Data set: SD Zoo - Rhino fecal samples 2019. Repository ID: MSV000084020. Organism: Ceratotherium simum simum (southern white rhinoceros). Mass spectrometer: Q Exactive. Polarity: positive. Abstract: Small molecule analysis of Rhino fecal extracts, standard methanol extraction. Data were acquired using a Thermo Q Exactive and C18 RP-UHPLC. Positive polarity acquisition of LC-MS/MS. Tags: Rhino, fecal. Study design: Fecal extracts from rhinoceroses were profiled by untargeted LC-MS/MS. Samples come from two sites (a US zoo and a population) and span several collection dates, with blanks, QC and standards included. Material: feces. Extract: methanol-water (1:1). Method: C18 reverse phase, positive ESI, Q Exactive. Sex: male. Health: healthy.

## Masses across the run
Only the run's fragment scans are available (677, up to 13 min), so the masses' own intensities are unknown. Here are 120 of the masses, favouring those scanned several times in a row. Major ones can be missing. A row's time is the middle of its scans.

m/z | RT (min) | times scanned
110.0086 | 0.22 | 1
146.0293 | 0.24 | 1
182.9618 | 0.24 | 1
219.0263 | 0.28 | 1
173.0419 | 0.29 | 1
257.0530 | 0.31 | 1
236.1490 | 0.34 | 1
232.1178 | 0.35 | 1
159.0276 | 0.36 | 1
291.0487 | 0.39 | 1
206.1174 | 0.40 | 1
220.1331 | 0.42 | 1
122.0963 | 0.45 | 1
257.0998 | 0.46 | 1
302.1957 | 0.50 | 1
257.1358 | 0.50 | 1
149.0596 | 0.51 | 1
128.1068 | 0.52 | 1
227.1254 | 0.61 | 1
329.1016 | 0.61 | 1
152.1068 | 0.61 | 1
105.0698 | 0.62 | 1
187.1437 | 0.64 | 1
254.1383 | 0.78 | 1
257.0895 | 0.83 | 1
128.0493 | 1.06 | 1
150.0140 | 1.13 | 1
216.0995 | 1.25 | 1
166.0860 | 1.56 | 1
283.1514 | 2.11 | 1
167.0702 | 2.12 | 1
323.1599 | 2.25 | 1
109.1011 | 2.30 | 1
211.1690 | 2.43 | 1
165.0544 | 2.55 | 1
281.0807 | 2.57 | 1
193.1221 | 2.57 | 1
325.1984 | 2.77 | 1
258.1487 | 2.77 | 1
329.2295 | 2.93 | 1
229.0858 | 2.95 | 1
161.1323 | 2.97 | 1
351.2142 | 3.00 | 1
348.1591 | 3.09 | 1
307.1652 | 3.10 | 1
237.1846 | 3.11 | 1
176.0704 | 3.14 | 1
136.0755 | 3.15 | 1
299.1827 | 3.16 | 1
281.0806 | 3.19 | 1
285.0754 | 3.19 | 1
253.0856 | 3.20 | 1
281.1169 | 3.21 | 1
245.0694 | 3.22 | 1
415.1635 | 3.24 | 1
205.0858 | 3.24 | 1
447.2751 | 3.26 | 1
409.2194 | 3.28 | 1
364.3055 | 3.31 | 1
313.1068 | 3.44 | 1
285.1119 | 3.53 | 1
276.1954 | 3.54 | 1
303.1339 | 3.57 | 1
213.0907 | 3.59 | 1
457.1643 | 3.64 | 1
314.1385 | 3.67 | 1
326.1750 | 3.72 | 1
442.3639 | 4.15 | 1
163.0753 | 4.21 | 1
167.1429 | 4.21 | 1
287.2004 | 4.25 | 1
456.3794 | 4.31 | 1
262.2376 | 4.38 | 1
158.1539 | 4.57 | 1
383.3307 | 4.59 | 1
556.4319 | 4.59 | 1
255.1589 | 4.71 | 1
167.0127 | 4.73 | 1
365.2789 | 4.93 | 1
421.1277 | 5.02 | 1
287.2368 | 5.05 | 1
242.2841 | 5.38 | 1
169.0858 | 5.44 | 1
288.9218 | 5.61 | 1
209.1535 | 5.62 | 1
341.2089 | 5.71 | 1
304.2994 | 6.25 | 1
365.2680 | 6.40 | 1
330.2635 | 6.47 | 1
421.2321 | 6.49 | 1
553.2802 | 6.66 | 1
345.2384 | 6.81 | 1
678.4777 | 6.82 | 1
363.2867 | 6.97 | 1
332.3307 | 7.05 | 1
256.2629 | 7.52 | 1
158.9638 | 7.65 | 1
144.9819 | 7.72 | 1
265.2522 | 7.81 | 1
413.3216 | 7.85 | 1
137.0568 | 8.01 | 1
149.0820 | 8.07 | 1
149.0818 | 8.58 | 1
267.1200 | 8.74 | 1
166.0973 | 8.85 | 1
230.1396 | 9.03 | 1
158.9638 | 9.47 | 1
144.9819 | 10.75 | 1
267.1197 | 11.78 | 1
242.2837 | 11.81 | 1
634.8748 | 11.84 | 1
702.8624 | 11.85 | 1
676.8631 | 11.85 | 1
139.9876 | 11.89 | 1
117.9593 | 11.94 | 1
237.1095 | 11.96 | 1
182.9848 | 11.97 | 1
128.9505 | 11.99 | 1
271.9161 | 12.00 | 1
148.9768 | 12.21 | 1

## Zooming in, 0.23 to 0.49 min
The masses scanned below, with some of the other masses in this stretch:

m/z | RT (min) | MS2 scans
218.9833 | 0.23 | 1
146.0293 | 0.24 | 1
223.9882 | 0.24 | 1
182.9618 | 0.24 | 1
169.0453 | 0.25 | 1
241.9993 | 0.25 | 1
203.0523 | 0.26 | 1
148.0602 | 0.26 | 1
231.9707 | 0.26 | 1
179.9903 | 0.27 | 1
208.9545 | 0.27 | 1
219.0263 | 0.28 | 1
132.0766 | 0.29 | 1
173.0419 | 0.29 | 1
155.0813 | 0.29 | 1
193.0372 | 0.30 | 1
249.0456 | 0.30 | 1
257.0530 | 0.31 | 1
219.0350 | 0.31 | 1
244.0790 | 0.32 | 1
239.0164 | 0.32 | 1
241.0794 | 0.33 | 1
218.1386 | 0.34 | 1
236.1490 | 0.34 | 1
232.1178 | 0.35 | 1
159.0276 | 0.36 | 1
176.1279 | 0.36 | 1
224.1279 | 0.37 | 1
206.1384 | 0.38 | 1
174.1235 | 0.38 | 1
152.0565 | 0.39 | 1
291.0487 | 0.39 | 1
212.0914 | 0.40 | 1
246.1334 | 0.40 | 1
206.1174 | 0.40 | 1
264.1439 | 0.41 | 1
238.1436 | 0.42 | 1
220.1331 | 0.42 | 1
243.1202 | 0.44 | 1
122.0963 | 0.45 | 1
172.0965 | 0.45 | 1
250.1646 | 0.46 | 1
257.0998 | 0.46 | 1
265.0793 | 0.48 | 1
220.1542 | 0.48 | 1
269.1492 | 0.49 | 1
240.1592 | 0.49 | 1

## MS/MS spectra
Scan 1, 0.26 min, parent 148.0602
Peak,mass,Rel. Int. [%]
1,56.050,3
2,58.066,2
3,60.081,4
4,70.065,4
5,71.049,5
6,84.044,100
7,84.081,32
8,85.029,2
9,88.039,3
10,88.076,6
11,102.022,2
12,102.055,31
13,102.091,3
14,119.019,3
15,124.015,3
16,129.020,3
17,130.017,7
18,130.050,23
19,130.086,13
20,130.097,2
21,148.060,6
[M+H]+ of C5H9NO4. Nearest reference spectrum glutamic acid, NC(CCC(=O)O)C(=O)O; the fit is partial, so an isomer is as likely.
Assigned peaks: 56.050: C3H6N+ (loss of C2H4O4); 84.044: C4H6NO+ (loss of CH2O2 + H2O); 85.029: C4H5O2+ (loss of CH5NO2); 102.055: C4H8NO2+ (loss of CH2O2); 130.050: C5H8NO3+ (loss of H2O); 148.060: C5H10NO4+ precursor

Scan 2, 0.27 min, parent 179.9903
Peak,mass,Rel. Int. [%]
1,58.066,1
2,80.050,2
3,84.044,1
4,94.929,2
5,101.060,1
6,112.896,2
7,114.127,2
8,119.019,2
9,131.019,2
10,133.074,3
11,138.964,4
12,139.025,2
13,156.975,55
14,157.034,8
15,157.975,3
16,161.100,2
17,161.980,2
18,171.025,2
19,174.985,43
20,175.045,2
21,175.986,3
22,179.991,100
Reads as inorganic or metal-containing ion. (p = 0.80)

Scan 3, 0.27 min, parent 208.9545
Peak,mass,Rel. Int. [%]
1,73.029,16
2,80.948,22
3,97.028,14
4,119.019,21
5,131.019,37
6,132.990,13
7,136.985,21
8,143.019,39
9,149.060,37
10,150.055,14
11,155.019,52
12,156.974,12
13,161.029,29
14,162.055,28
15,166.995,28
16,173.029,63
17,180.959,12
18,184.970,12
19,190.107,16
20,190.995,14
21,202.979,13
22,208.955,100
Mass differences fit CO to 180.959.

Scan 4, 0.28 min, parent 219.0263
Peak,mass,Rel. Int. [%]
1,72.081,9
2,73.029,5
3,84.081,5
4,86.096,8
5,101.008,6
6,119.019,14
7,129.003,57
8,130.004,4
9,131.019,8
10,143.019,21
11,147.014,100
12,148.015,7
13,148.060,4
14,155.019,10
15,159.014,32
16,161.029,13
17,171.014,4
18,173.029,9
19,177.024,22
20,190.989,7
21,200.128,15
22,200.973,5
Small ions: 73.029 C3H5O2+.

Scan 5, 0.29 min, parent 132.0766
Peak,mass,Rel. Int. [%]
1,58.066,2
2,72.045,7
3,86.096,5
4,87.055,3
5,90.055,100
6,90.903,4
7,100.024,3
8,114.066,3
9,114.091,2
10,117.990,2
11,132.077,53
[M+H]+ of C4H9N3O2; best candidate, uncertain: Creatine, CN(CC(=O)O)C(=N)N. (p = 0.70).
Candidates for C4H9N3O2 [M+H]+, with the chance of each: Creatine, CN(CC(=O)O)C(=N)N 70%; 2-carbamimidamidopropanoic acid, CC(NC(=N)N)C(=O)O 4%; other 26%
Assigned peaks: 72.045: C3H6NO+ (loss of CH4N2O); 90.055: C3H8NO2+ (loss of CH2N2); 132.077: C4H10N3O2+ precursor

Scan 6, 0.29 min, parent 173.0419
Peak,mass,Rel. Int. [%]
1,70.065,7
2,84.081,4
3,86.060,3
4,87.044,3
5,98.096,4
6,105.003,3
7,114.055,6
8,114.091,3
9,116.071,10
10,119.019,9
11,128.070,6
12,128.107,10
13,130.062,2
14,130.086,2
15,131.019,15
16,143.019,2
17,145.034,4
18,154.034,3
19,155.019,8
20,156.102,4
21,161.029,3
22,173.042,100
Small ions: 87.044 C4H7O2+.

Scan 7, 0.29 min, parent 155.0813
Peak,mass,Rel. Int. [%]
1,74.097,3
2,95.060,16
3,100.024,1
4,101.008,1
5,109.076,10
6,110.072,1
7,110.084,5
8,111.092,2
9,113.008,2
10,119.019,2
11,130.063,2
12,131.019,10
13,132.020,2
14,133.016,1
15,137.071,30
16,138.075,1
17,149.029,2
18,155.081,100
C7H11N2O2+; most likely C7H10N2O2 as [M+H]+. No structure assigned. (p = 0.96).
Candidates for C7H10N2O2 [M+H]+, with the chance of each: 3-(1-methylimidazol-4-yl)propanoic acid, Cn1cnc(CCC(=O)O)c1 10%; other 90%
Assigned peaks: 95.060: C5H7N2+ (loss of C2H4O2); 109.076: C6H9N2+ (loss of CH2O2); 111.092: C6H11N2+ (loss of CO2); 137.071: C7H9N2O+ (loss of H2O); 155.081: C7H11N2O2+ precursor

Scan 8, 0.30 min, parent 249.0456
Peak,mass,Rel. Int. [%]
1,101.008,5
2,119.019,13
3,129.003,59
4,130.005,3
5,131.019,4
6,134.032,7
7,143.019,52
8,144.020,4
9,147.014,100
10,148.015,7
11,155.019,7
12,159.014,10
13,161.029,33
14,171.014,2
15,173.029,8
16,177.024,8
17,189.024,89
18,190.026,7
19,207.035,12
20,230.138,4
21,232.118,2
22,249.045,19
Mass differences fit C2H2O to 207.035, C2H4O2 to 189.024.

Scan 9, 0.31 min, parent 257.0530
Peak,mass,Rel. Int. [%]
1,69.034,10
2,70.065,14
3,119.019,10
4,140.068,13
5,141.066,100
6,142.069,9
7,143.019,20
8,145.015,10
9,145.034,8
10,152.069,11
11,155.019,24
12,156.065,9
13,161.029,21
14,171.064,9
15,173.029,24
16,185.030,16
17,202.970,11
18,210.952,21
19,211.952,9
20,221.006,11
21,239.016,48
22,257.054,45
Small ions: 70.065 C4H8N+, 69.034 C4H5O+.

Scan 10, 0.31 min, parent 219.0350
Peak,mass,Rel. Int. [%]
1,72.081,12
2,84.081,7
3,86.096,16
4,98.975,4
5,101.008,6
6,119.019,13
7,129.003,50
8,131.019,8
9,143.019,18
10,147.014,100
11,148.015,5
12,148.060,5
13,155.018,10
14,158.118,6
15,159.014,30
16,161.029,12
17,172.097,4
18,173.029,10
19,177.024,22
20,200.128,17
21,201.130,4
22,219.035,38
Mass differences fit C2H2O to 177.024, C2H4O2 to 159.014, CH2O2 + H2O to 155.018.

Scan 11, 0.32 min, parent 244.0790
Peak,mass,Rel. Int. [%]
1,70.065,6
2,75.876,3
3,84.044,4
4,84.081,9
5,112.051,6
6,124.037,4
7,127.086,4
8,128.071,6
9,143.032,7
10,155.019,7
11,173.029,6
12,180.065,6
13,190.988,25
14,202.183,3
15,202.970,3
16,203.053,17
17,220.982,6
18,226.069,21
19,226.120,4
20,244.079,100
C8H15NNaO6+; most likely C8H15NO6 as [M+Na]+. No structure assigned. (p = 0.70).
Assigned peaks: 70.065: C4H8N+; 84.044: C4H6NO+; 84.081: C5H10N+; 124.037: C4H7NNaO2+; 128.071: C6H10NO2+; 143.032: C4H8NaO4+; 203.053: C6H12NaO6+ (loss of C2H3N); 226.069: C8H13NNaO5+ (loss of H2O); 244.079: C8H15NNaO6+ precursor

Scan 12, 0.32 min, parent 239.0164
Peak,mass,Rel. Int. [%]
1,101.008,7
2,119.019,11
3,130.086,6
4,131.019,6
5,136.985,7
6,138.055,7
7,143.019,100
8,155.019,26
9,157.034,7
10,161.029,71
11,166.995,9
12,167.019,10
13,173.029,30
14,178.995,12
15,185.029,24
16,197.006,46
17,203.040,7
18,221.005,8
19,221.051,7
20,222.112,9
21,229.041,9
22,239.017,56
Mass differences fit C2H2O to 197.006, C2H4O2 to 178.995.

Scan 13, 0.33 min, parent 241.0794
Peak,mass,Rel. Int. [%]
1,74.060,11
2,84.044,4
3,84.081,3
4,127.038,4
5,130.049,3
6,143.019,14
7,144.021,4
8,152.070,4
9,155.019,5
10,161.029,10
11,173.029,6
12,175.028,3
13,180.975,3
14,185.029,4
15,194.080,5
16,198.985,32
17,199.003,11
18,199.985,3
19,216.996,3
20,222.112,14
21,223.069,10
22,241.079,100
Mass differences fit H2O to 223.069. Small ions: 84.081 C5H10N+, 84.044 C4H6NO+, 74.060 C3H8NO+.

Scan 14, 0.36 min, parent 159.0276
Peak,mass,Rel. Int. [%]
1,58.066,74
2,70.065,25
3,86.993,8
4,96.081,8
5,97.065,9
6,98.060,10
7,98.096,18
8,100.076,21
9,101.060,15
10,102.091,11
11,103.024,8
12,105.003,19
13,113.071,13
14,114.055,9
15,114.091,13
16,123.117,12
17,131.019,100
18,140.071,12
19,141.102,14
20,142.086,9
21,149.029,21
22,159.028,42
Ion formula C5H4N4NaO+; adduct and structure open. Another ion of the same compound would help confirm this.

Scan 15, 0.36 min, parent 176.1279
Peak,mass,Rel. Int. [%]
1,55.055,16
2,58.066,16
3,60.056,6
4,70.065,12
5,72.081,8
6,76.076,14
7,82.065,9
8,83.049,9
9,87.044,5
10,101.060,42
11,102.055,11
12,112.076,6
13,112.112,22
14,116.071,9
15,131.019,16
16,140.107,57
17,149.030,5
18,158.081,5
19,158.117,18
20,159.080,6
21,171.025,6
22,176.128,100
[M+H]+ of C8H17NO3; best candidate, uncertain: 5-(2-hydroxypropylamino)pentanoic acid, CC(O)CNCCCCC(=O)O. (p = 0.60).
Candidates for C8H17NO3 [M+H]+, with the chance of each: 5-(2-hydroxypropylamino)pentanoic acid, CC(O)CNCCCCC(=O)O 60%; 5-(3-hydroxypropylamino)pentanoic acid, O=C(O)CCCCNCCCO 9%; other 31%
Assigned peaks: 55.055: C4H7+; 58.066: C3H8N+; 70.065: C4H8N+; 72.081: C4H10N+; 76.076: C3H10NO+; 82.065: C5H8N+; 83.049: C5H7O+; 87.044: C4H7O2+ (loss of C4H11NO); 101.060: C5H9O2+ (loss of C3H9NO); 102.055: C4H8NO2+ (loss of C4H10O); 112.076: C6H10NO+; 112.112: C7H14N+ (loss of CH2O2 + H2O); 116.071: C5H10NO2+ (loss of C3H8O); 140.107: C8H14NO+ (loss of 2 H2O); 158.117: C8H16NO2+ (loss of H2O); 176.128: C8H18NO3+ precursor

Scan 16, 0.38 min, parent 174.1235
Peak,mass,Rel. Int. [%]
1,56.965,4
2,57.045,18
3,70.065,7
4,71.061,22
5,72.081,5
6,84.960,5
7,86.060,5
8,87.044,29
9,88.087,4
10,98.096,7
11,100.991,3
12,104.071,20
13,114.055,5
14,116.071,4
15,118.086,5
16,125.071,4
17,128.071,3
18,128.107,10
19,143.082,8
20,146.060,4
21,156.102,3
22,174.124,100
C7H16N3O2+; most likely C7H15N3O2 as [M+H]+. No structure assigned. (p = 0.90). Class: Carboxylic acids and derivatives.
Candidates for C7H15N3O2 [M+H]+, with the chance of each: CN=C(NC)NCCCC(=O)O (in silico) 21%; other 79%
Assigned peaks: 57.045: C2H5N2+; 70.065: C4H8N+; 71.061: C3H7N2+; 72.081: C4H10N+; 86.060: C4H8NO+ (loss of C3H8N2O); 87.044: C4H7O2+ (loss of C3H9N3); 88.087: C3H10N3+ (loss of C4H6O2); 98.096: C6H12N+ (loss of CH4N2O2); 104.071: C4H10NO2+ (loss of C3H6N2); 114.055: C5H8NO2+ (loss of C2H8N2); 116.071: C5H10NO2+ (loss of C2H6N2); 118.086: C5H12NO2+ (loss of C2H4N2); 125.071: C6H9N2O+; 128.071: C6H10NO2+ (loss of CH6N2); 143.082: C6H11N2O2+ (loss of CH5N); 174.124: C7H16N3O2+ precursor

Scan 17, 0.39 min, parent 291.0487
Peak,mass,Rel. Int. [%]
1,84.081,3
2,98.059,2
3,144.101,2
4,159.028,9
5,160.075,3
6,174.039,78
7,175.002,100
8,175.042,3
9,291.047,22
C10H12KN4O4+; most likely C10H12N4O4 as [M+K]+. No structure assigned. Another ion of the same compound would help confirm this. (p = 0.76).
Assigned peaks: 174.039: C4H6N4O4+•; 291.047: C10H12KN4O4+ precursor

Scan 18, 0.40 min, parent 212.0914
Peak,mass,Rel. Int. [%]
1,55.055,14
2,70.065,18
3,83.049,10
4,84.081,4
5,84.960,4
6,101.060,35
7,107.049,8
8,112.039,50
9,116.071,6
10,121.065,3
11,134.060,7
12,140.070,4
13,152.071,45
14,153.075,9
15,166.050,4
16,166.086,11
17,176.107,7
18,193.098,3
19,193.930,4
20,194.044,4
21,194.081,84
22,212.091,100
C10H14NO4+; most likely C10H13NO4 as [M+H]+. No structure assigned. This scan alone may not settle the call. (p = 0.71).
Assigned peaks: 55.055: C4H7+; 70.065: C4H8N+; 83.049: C5H7O+; 84.081: C5H10N+; 101.060: C5H9O2+; 107.049: C7H7O+; 112.039: C5H6NO2+; 116.071: C5H10NO2+ (loss of C5H4O2); 134.060: C8H8NO+ (loss of C2H6O3); 140.070: C7H10NO2+ (loss of C3H4O2); 152.071: C8H10NO2+ (loss of C2H4O2); 166.050: C8H8NO3+ (loss of C2H6O); 166.086: C9H12NO2+ (loss of CH2O2); 194.081: C10H12NO3+ (loss of H2O); 212.091: C10H14NO4+ precursor

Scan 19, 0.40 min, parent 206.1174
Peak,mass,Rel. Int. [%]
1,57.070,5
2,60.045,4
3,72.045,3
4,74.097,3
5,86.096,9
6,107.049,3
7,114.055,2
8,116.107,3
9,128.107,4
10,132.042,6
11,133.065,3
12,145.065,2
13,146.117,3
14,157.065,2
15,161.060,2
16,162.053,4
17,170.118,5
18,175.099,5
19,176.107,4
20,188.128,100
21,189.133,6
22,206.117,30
Ion formula probably C12H16NO2+. This scan alone may not settle the call. Some main peaks are unassigned, so the spectrum may be mixed.

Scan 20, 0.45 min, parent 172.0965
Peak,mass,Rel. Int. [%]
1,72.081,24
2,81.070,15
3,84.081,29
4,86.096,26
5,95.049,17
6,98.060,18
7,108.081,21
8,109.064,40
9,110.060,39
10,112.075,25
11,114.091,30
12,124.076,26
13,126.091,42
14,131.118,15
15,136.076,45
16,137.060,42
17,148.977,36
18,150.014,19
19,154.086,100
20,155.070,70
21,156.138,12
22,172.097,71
C8H14NO3+; most likely C8H13NO3 as [M+H]+. No structure assigned. (p = 0.74).
Assigned peaks: 72.081: C4H10N+; 81.070: C6H9+ (loss of C2H5NO3); 84.081: C5H10N+ (loss of C3H4O3); 86.096: C5H12N+ (loss of C3H2O3); 95.049: C6H7O+ (loss of C2H7NO2); 98.060: C5H8NO+ (loss of C3H6O2); 108.081: C7H10N+ (loss of CH2O2 + H2O); 109.064: C7H9O+ (loss of CH5NO2); 110.060: C6H8NO+ (loss of C2H6O2); 112.075: C6H10NO+ (loss of C2H4O2); 114.091: C6H12NO+ (loss of C2H2O2); 124.076: C7H10NO+ (loss of CH4O2); 126.091: C7H12NO+ (loss of CH2O2); 136.076: C8H10NO+ (loss of 2 H2O); 137.060: C8H9O2+ (loss of H2O + NH3); 154.086: C8H12NO2+ (loss of H2O); 155.070: C8H11O3+ (loss of NH3); 172.097: C8H14NO3+ precursor

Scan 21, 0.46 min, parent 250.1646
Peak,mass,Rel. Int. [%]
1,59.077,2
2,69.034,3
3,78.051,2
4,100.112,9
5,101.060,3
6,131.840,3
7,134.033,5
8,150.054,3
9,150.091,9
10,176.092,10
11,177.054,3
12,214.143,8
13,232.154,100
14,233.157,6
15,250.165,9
C11H24NO5+; most likely C11H23NO5 as [M+H]+. No structure assigned. (p = 0.96).
Candidates for C11H23NO5 [M+H]+, with the chance of each: 3,4,5,6-tetrahydroxy-2-(pentylamino)hexanal, CCCCCNC(C=O)C(O)C(O)C(O)CO 9%; CC(C)CCNCC1OC(O)(CO)C(O)C1O 4%; CC(C)CCNC(C=O)C(O)C(O)C(O)CO (in silico) 3%; other 84%
Assigned peaks: 100.112: C6H14N+; 150.091: C9H12NO+; 176.092: C7H14NO4+ (loss of C4H10O); 214.143: C11H20NO3+ (loss of 2 H2O); 232.154: C11H22NO4+ (loss of H2O); 250.165: C11H24NO5+ precursor

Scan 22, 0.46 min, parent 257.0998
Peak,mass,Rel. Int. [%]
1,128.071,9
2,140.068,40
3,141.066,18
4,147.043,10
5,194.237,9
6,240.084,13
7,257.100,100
Small ions: 141.066 C6H9N2O2+, 128.071 C6H10NO2+.

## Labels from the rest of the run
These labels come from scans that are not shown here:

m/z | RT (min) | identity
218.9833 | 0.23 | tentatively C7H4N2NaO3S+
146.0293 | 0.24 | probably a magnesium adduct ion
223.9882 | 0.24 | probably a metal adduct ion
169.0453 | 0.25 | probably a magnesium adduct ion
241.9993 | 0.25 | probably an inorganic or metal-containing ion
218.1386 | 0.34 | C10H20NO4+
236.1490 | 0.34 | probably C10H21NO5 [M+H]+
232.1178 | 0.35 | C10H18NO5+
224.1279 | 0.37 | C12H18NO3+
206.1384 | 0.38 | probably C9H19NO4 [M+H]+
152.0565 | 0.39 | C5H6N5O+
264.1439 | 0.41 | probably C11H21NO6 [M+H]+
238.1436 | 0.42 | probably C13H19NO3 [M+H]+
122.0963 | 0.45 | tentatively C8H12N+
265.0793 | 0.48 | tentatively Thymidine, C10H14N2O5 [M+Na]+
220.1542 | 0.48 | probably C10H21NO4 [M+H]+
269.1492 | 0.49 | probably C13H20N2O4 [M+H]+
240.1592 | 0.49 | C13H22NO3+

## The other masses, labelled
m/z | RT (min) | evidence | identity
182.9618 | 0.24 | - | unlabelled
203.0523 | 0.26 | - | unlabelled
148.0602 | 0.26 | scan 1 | tentatively glutamic acid or an isomer, C5H9NO4 [M+H]+
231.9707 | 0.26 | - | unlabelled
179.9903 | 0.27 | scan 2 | probably an inorganic or metal-containing ion
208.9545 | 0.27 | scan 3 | unlabelled
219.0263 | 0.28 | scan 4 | unlabelled
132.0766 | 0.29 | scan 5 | tentatively Creatine, C4H9N3O2 [M+H]+
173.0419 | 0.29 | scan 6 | unlabelled
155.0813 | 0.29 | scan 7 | probably C7H10N2O2 [M+H]+
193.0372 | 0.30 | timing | probably [M+K]+ of the molecule that gives 155.0813 (C7H10N2O2)
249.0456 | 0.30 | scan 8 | unlabelled
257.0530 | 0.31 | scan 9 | unlabelled
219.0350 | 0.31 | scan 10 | unlabelled
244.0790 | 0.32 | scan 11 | probably C8H15NO6 [M+Na]+
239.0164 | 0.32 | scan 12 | unlabelled
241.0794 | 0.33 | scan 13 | unlabelled
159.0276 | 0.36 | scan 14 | probably C5H4N4NaO+
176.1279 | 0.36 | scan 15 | tentatively 5-(2-hydroxypropylamino)pentanoic acid, C8H17NO3 [M+H]+
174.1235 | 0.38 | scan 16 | probably C7H15N3O2 [M+H]+
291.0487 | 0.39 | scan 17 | probably C10H12N4O4 [M+K]+
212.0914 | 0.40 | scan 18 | probably C10H13NO4 [M+H]+
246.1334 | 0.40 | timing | probably [M+H-H2O]+ of the molecule that gives 264.1439 (C11H21NO6)
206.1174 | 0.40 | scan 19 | tentatively C12H16NO2+ (the spectrum may be mixed)
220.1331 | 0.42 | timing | probably [M+H-H2O]+ of the molecule that gives 238.1436 (C13H19NO3)
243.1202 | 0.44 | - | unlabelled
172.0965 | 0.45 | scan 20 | probably C8H13NO3 [M+H]+
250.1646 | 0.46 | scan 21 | probably C11H23NO5 [M+H]+
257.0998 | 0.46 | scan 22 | unlabelled

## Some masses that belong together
- At 0.29 min, 2 masses probably come from one molecule, C7H10N2O2: 155.0813 [M+H]+ and 193.0372 [M+K]+.
- At 0.41 min, 2 masses probably come from one molecule, C11H21NO6: 264.1439 [M+H]+ and 246.1334 [M+H-H2O]+.
- At 0.42 min, 2 masses probably come from one molecule, C13H19NO3: 238.1436 [M+H]+ and 220.1331 [M+H-H2O]+.